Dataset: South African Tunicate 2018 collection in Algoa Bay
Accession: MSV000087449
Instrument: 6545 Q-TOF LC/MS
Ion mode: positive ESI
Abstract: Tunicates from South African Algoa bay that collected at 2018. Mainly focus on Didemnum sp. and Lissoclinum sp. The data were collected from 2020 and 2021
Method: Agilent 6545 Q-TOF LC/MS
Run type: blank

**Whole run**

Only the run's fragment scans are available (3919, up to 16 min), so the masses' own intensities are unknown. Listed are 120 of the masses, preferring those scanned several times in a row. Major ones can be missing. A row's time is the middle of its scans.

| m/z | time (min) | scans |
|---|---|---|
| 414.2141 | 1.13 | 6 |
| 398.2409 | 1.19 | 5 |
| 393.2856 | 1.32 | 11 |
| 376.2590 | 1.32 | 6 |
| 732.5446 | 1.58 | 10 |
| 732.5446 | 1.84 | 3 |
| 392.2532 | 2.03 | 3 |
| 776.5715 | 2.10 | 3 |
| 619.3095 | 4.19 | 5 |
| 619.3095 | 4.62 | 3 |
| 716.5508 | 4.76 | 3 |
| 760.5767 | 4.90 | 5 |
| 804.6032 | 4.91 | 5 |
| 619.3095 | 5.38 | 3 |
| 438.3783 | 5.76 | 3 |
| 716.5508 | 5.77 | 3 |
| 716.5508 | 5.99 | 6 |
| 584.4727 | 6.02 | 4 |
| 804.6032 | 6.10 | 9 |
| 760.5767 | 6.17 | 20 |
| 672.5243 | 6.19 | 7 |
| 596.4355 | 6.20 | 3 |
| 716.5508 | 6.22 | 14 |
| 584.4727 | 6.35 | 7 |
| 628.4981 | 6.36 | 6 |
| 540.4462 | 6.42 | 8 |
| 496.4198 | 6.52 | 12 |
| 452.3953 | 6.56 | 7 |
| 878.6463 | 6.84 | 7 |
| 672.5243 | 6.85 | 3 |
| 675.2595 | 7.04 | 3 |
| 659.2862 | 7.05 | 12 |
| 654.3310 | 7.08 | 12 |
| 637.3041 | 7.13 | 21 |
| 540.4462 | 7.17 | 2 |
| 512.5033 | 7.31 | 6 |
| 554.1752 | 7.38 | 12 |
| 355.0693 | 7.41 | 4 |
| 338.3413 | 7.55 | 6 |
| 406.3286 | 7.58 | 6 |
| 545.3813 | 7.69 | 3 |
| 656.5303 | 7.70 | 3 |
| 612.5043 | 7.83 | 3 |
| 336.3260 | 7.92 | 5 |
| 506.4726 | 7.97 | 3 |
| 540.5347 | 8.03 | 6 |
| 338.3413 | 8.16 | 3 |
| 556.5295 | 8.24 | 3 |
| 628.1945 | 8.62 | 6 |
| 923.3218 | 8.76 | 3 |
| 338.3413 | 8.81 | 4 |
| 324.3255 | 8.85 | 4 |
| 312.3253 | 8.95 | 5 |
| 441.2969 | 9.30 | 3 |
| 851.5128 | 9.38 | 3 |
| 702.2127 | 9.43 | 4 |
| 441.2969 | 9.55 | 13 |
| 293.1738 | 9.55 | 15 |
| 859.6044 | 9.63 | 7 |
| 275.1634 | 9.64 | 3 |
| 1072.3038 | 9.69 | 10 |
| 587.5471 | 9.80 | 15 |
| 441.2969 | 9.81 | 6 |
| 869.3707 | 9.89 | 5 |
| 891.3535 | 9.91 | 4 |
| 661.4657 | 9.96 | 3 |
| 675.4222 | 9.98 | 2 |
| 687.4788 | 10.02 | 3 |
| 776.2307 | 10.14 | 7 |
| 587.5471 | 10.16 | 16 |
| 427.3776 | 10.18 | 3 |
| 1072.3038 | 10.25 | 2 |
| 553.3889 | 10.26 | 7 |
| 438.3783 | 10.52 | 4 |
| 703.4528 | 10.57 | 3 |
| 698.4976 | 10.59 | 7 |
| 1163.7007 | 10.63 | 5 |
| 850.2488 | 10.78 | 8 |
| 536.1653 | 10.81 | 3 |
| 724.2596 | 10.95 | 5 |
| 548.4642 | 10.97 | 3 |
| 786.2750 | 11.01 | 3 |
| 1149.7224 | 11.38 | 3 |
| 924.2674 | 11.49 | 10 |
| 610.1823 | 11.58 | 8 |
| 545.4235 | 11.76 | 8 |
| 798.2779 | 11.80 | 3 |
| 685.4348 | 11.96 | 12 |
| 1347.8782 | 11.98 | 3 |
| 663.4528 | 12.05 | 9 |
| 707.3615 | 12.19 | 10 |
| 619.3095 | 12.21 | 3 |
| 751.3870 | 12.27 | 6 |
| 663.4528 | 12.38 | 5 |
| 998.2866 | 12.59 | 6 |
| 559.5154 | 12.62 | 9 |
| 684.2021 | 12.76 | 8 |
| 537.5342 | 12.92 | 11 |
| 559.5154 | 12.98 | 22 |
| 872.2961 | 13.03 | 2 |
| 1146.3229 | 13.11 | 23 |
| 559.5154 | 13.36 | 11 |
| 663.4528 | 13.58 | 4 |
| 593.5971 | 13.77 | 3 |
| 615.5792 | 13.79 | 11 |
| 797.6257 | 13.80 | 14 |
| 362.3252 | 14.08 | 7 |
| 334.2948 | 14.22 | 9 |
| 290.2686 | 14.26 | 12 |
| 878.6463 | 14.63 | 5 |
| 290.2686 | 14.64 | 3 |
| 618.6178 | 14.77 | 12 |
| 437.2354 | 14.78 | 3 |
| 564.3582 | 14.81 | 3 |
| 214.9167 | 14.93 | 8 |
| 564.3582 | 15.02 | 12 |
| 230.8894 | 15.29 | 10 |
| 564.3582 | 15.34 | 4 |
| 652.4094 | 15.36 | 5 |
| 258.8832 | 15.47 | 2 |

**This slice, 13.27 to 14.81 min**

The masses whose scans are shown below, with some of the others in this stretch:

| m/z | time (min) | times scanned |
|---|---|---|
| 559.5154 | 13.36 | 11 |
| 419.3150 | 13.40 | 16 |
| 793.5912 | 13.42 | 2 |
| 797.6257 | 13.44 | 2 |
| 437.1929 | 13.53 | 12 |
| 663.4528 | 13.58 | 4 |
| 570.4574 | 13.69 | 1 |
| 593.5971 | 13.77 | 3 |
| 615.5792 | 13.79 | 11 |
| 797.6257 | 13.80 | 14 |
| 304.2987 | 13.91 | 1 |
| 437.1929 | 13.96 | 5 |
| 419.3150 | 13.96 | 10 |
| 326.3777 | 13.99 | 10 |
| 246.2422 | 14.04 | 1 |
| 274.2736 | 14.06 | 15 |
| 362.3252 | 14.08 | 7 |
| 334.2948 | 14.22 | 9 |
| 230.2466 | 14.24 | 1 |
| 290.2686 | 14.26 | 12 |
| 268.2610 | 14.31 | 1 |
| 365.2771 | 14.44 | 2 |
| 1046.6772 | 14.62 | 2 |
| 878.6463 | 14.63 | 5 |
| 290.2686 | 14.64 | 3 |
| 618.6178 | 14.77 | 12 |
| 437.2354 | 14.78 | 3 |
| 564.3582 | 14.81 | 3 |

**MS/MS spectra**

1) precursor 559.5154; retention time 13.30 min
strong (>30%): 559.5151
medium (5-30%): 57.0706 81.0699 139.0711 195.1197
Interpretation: Tentative composition C34H68N2NaO2+. This ion alone may not settle the call. Confidence 0.59.
Peak assignments:
559.5151: C34H68N2NaO2+ (precursor)
81.0699: C6H9+
57.0706: C4H9+

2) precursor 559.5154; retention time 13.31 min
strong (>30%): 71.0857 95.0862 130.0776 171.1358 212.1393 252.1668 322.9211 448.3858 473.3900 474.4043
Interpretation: Tentative composition C34H68N2NaO2+. This ion alone may not settle the call. Much of the strong signal is not assigned to this ion.

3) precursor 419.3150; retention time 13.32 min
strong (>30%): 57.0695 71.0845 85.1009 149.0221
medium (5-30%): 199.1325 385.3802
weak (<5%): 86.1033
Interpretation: Composition C26H43O4+; not identified further. A better scan would help confirm this.

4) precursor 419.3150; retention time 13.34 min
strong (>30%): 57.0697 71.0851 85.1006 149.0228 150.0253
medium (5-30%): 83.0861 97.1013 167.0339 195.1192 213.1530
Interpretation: Candidate ion formulas, none certain: C26H43O4+, score 0.89. Under C26H43O4+: assigned product ions: 167.0339 C8H7O4+, 149.0228 C8H5O3+, 97.1013 C7H13+, 85.1006 C6H13+, 83.0861 C6H11+, 71.0851 C5H11+, 57.0697 C4H9+. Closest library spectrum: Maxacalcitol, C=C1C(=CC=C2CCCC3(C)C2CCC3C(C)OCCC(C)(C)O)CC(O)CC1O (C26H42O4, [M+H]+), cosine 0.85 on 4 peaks; too weak to name it.

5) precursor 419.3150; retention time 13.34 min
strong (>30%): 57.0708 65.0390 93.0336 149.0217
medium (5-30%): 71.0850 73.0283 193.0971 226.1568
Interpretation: Tentatively Diisononyl phthalate, CC(C)CCCCCCOC(=O)c1ccccc1C(=O)OCCCCCCC(C)C or a related isomer (C26H42O4, [M+H]+). Confidence 0.58. Class: Benzene and substituted derivatives.
Peak assignments:
93.0336: C6H5O+
73.0283: C3H5O2+
71.0850: C5H11+
65.0390: C5H5+
57.0708: C4H9+

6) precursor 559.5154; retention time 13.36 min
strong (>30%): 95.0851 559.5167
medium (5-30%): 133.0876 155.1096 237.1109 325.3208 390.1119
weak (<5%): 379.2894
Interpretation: C34H68N2NaO2+; most likely C34H68N2O2 as [M+Na]+. No structure assigned. This ion alone may not settle the call. Confidence 0.77.
Peak assignments:
559.5167: C34H68N2NaO2+ (precursor)
325.3208: C20H41N2O+
95.0851: C7H11+

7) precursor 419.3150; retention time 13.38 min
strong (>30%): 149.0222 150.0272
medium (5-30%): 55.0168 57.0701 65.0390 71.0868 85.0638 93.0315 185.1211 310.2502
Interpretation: Composition C26H43O4+; not identified further. A better scan would help confirm this.

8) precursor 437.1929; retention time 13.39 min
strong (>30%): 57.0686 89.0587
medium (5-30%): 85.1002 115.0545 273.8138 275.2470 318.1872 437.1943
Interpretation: Tentative composition C24H30NaO6+. A better scan would help confirm this. Confidence 0.69.
Peak assignments:
437.1943: C24H30NaO6+ (precursor)
115.0545: C9H7+
85.1002: C6H13+

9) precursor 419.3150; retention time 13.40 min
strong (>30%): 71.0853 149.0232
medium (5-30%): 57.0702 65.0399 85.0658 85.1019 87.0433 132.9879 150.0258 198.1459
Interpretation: Candidate ion formulas, none certain: C26H43O4+, score 0.77. Under C26H43O4+: peaks explained: 149.0232 C8H5O3+, 87.0433 C4H7O2+, 85.1019 C6H13+, 71.0853 C5H11+, 57.0702 C4H9+. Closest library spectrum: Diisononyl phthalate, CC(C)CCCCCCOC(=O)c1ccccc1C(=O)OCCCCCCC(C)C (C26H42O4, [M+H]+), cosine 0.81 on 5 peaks; too weak to name it.

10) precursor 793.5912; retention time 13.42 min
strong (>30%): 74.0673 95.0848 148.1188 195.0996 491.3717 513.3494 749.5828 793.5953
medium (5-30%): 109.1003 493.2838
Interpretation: By mass alone: 109.1003 C8H13+, 95.0848 C7H11+.

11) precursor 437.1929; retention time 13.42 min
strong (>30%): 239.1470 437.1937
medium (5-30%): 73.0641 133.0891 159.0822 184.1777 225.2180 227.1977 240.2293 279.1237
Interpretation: Tentative composition C24H30NaO6+. A better scan would help confirm this.

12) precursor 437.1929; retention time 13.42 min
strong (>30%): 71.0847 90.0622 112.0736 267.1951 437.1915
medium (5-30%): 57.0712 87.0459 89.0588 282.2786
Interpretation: Tentative composition C24H30NaO6+. A better scan would help confirm this.

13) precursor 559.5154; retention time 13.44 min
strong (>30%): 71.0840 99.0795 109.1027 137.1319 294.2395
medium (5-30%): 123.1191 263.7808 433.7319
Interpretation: Tentative composition C34H68N2NaO2+. This ion alone may not settle the call. Confidence 0.62.
Peak assignments:
294.2395: C16H33NNaO2+
137.1319: C10H17+
99.0795: C6H11O+

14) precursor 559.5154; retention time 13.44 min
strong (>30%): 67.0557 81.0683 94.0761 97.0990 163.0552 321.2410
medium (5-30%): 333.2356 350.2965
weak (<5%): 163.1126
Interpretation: Tentative composition C34H68N2NaO2+. This ion alone may not settle the call.

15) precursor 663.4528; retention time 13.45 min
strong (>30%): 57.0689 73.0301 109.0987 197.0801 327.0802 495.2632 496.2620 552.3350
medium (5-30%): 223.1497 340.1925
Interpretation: Tentative composition C42H64O4P+.

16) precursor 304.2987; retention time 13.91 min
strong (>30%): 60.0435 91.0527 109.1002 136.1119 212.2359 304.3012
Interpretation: Tentative composition C21H38N+.

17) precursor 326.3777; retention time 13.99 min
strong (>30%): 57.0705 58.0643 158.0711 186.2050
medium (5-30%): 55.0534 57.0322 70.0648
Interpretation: Tentatively Didecyl-dimethylammonium, CCCCCCCCCC[N+](C)(C)CCCCCCCCCC or a related isomer (C22H48N, [M]+). Confidence 0.62. Class: Organonitrogen compounds.
Possible structures for C22H48N [M]+ (probability):
Didecyl-dimethylammonium, CCCCCCCCCC[N+](C)(C)CCCCCCCCCC, p=0.32
other, p=0.68
Peak assignments:
58.0643: C3H8N+
57.0705: C4H9+
55.0534: C4H7+

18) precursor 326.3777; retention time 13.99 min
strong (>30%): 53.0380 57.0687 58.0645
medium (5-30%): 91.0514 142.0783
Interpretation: Tentatively Didecyl-dimethylammonium, CCCCCCCCCC[N+](C)(C)CCCCCCCCCC or a related isomer (C22H48N, [M]+).

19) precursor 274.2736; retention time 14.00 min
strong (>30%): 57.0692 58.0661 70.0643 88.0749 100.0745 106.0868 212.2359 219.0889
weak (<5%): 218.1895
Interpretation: Composition C16H36NO2+; not identified further. Confidence 0.98.
Peak assignments:
57.0692: C4H9+

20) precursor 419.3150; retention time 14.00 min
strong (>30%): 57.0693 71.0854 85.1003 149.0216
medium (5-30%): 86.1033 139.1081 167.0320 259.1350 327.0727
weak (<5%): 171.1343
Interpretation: Composition C26H43O4+; not identified further. A better scan would help confirm this. Confidence 0.98.
Possible structures for C26H42O4 [M+H]+ (probability):
Diisononyl phthalate, CC(C)CCCCCCOC(=O)c1ccccc1C(=O)OCCCCCCC(C)C, p=0.29
Octyl decyl phthalate, CCCCCCCCCCOC(=O)c1ccccc1C(=O)OCCCCCCCC, p=0.04
Dinonyl phthalate, CCCCCCCCCOC(=O)c1ccccc1C(=O)OCCCCCCCCC, p=0.03
other, p=0.64
Peak assignments:
85.1003: C6H13+
71.0854: C5H11+
57.0693: C4H9+

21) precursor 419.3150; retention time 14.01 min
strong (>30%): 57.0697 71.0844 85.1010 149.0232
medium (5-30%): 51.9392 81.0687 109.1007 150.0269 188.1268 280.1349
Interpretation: By mass alone: 109.1007 C8H13+, 85.1010 C6H13+, 57.0697 C4H9+. Candidate ion formulas, none certain: C26H43O4+, score 0.46. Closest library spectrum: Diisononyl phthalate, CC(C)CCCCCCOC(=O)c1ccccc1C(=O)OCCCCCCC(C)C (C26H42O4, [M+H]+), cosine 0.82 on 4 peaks; too weak to name it.

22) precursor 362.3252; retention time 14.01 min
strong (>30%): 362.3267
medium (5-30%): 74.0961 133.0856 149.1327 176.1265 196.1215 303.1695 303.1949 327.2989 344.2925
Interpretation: Composition C20H44NO4+; not identified further. A better scan would help confirm this.

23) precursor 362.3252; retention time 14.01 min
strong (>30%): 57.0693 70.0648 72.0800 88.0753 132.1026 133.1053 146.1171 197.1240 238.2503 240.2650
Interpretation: Tentative composition C20H44NO4+. A better scan would help confirm this. Confidence 0.89.
Possible structures for C20H43NO4 [M+H]+ (probability):
CCCCCCCCCCCCN(CCOCCO)CCOCCO, p=0.14
other, p=0.86
Peak assignments:
146.1171: C7H16NO2+
132.1026: C6H14NO2+
88.0753: C4H10NO+
72.0800: C4H10N+
70.0648: C4H8N+
57.0693: C4H9+

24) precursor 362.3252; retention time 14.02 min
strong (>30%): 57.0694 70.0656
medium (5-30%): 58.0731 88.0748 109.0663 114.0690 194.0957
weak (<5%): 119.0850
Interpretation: C20H44NO4+; most likely C20H43NO4 as [M+H]+. No structure assigned. Confidence 0.76. Class: Organonitrogen compounds. A better scan would help confirm this.
Peak assignments:
88.0748: C4H10NO+
70.0656: C4H8N+
57.0694: C4H9+

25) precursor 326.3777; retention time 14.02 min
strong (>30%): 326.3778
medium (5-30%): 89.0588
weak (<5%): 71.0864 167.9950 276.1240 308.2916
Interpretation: Composition C22H48N+; not identified further. A better scan would help confirm this.

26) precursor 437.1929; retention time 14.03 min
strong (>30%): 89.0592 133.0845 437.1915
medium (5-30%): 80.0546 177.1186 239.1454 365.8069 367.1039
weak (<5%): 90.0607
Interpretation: Tentative composition C24H30NaO6+. A better scan would help confirm this.

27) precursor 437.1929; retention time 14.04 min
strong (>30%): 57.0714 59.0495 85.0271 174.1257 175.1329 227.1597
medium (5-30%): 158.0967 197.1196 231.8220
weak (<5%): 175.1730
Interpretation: Tentative composition C24H30NaO6+. A better scan would help confirm this. Confidence 0.80.
Peak assignments:
175.1329: C9H19O3+
59.0495: C3H7O+

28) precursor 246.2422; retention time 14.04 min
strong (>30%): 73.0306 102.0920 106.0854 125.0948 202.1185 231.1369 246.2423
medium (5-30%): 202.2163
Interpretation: Tentative composition C14H32NO2+.

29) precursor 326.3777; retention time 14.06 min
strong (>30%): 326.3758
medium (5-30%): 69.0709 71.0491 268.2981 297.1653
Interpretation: Tentative composition C22H48N+. A better scan would help confirm this.

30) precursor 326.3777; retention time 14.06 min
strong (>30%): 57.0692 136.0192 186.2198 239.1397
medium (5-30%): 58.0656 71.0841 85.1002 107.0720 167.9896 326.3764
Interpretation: Composition C22H48N+; not identified further. A better scan would help confirm this.

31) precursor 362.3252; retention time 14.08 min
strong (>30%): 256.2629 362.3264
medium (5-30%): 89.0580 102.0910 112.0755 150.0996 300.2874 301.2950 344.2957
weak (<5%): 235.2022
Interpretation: Tentative composition C20H44NO4+. A better scan would help confirm this. Confidence 0.89.
Peak assignments:
362.3264: C20H44NO4+ (precursor)
256.2629: C16H34NO+
112.0755: C6H10NO+
102.0910: C5H12NO+

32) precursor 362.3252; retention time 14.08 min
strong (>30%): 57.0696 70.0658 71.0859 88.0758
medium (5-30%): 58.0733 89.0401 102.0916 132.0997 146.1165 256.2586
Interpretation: Composition C20H44NO4+; not identified further. A better scan would help confirm this. Confidence 0.93.
Possible structures for C20H43NO4 [M+H]+ (probability):
CCCCCCCCCCCCN(CCOCCO)CCOCCO, p=0.14
other, p=0.86
Peak assignments:
146.1165: C7H16NO2+
102.0916: C5H12NO+
88.0758: C4H10NO+
71.0859: C5H11+
70.0658: C4H8N+
57.0696: C4H9+

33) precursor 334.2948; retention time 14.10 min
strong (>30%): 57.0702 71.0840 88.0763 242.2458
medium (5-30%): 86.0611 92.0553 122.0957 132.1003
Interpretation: Tentative composition C18H40NO4+. Confidence 0.59.
Peak assignments:
122.0957: C8H12N+
88.0763: C4H10NO+
57.0702: C4H9+

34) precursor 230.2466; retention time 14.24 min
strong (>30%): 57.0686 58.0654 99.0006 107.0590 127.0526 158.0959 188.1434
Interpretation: Tentative composition C14H32NO+. A better scan would help confirm this. Much of the strong signal is not assigned to this ion.

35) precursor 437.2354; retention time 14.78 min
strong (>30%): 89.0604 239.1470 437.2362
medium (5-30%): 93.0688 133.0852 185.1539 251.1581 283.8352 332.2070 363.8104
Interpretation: Tentative composition C18H38NaO10+. This ion alone may not settle the call.

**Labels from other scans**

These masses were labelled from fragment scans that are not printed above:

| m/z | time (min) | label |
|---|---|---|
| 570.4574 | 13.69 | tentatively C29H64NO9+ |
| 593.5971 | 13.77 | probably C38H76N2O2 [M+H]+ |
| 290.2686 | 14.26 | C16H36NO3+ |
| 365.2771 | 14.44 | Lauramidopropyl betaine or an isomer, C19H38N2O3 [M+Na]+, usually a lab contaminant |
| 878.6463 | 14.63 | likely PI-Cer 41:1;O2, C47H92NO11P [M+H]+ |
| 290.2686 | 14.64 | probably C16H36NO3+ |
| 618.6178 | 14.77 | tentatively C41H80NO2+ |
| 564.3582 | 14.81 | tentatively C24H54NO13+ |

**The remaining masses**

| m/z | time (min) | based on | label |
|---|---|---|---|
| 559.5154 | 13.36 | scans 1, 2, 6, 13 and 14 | probably C34H68N2O2 [M+Na]+ |
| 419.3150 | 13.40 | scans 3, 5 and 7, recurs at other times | tentatively Diisononyl phthalate or an isomer, C26H42O4 [M+H]+, usually a lab contaminant (perhaps background, or a peak's tail) |
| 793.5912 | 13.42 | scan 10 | unknown |
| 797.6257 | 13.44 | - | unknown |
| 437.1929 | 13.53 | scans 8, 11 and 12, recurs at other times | tentatively C24H30NaO6+ (perhaps background, or a peak's tail) |
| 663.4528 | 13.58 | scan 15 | tentatively C42H64O4P+ |
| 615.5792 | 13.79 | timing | probably [M+Na]+ of the molecule that gives 593.5971 (C38H76N2O2) |
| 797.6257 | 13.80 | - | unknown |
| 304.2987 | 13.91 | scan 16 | tentatively C21H38N+ |
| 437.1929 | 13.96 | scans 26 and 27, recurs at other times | tentatively C24H30NaO6+ (perhaps background, or a peak's tail) |
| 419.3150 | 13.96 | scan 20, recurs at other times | probably C26H43O4+ (perhaps background, or a peak's tail) |
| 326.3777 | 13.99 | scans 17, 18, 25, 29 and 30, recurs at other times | tentatively Didecyl-dimethylammonium or an isomer, C22H48N [M]+, usually a lab contaminant (perhaps background, or a peak's tail) |
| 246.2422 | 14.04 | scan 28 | tentatively C14H32NO2+ |
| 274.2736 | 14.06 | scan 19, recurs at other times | C16H36NO2+ (perhaps background, or a peak's tail) |
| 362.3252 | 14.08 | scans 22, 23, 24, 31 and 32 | probably C20H43NO4 [M+H]+ |
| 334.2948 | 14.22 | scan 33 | tentatively C18H40NO4+ |
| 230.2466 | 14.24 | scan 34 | tentatively C14H32NO+ (the spectrum may be mixed) |
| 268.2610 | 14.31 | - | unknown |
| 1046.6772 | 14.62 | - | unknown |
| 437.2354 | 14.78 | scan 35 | tentatively C18H38NaO10+ |

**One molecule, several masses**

- At 13.77 min, 2 masses probably come from one molecule, C38H76N2O2: 593.5971 [M+H]+ and 615.5792 [M+Na]+.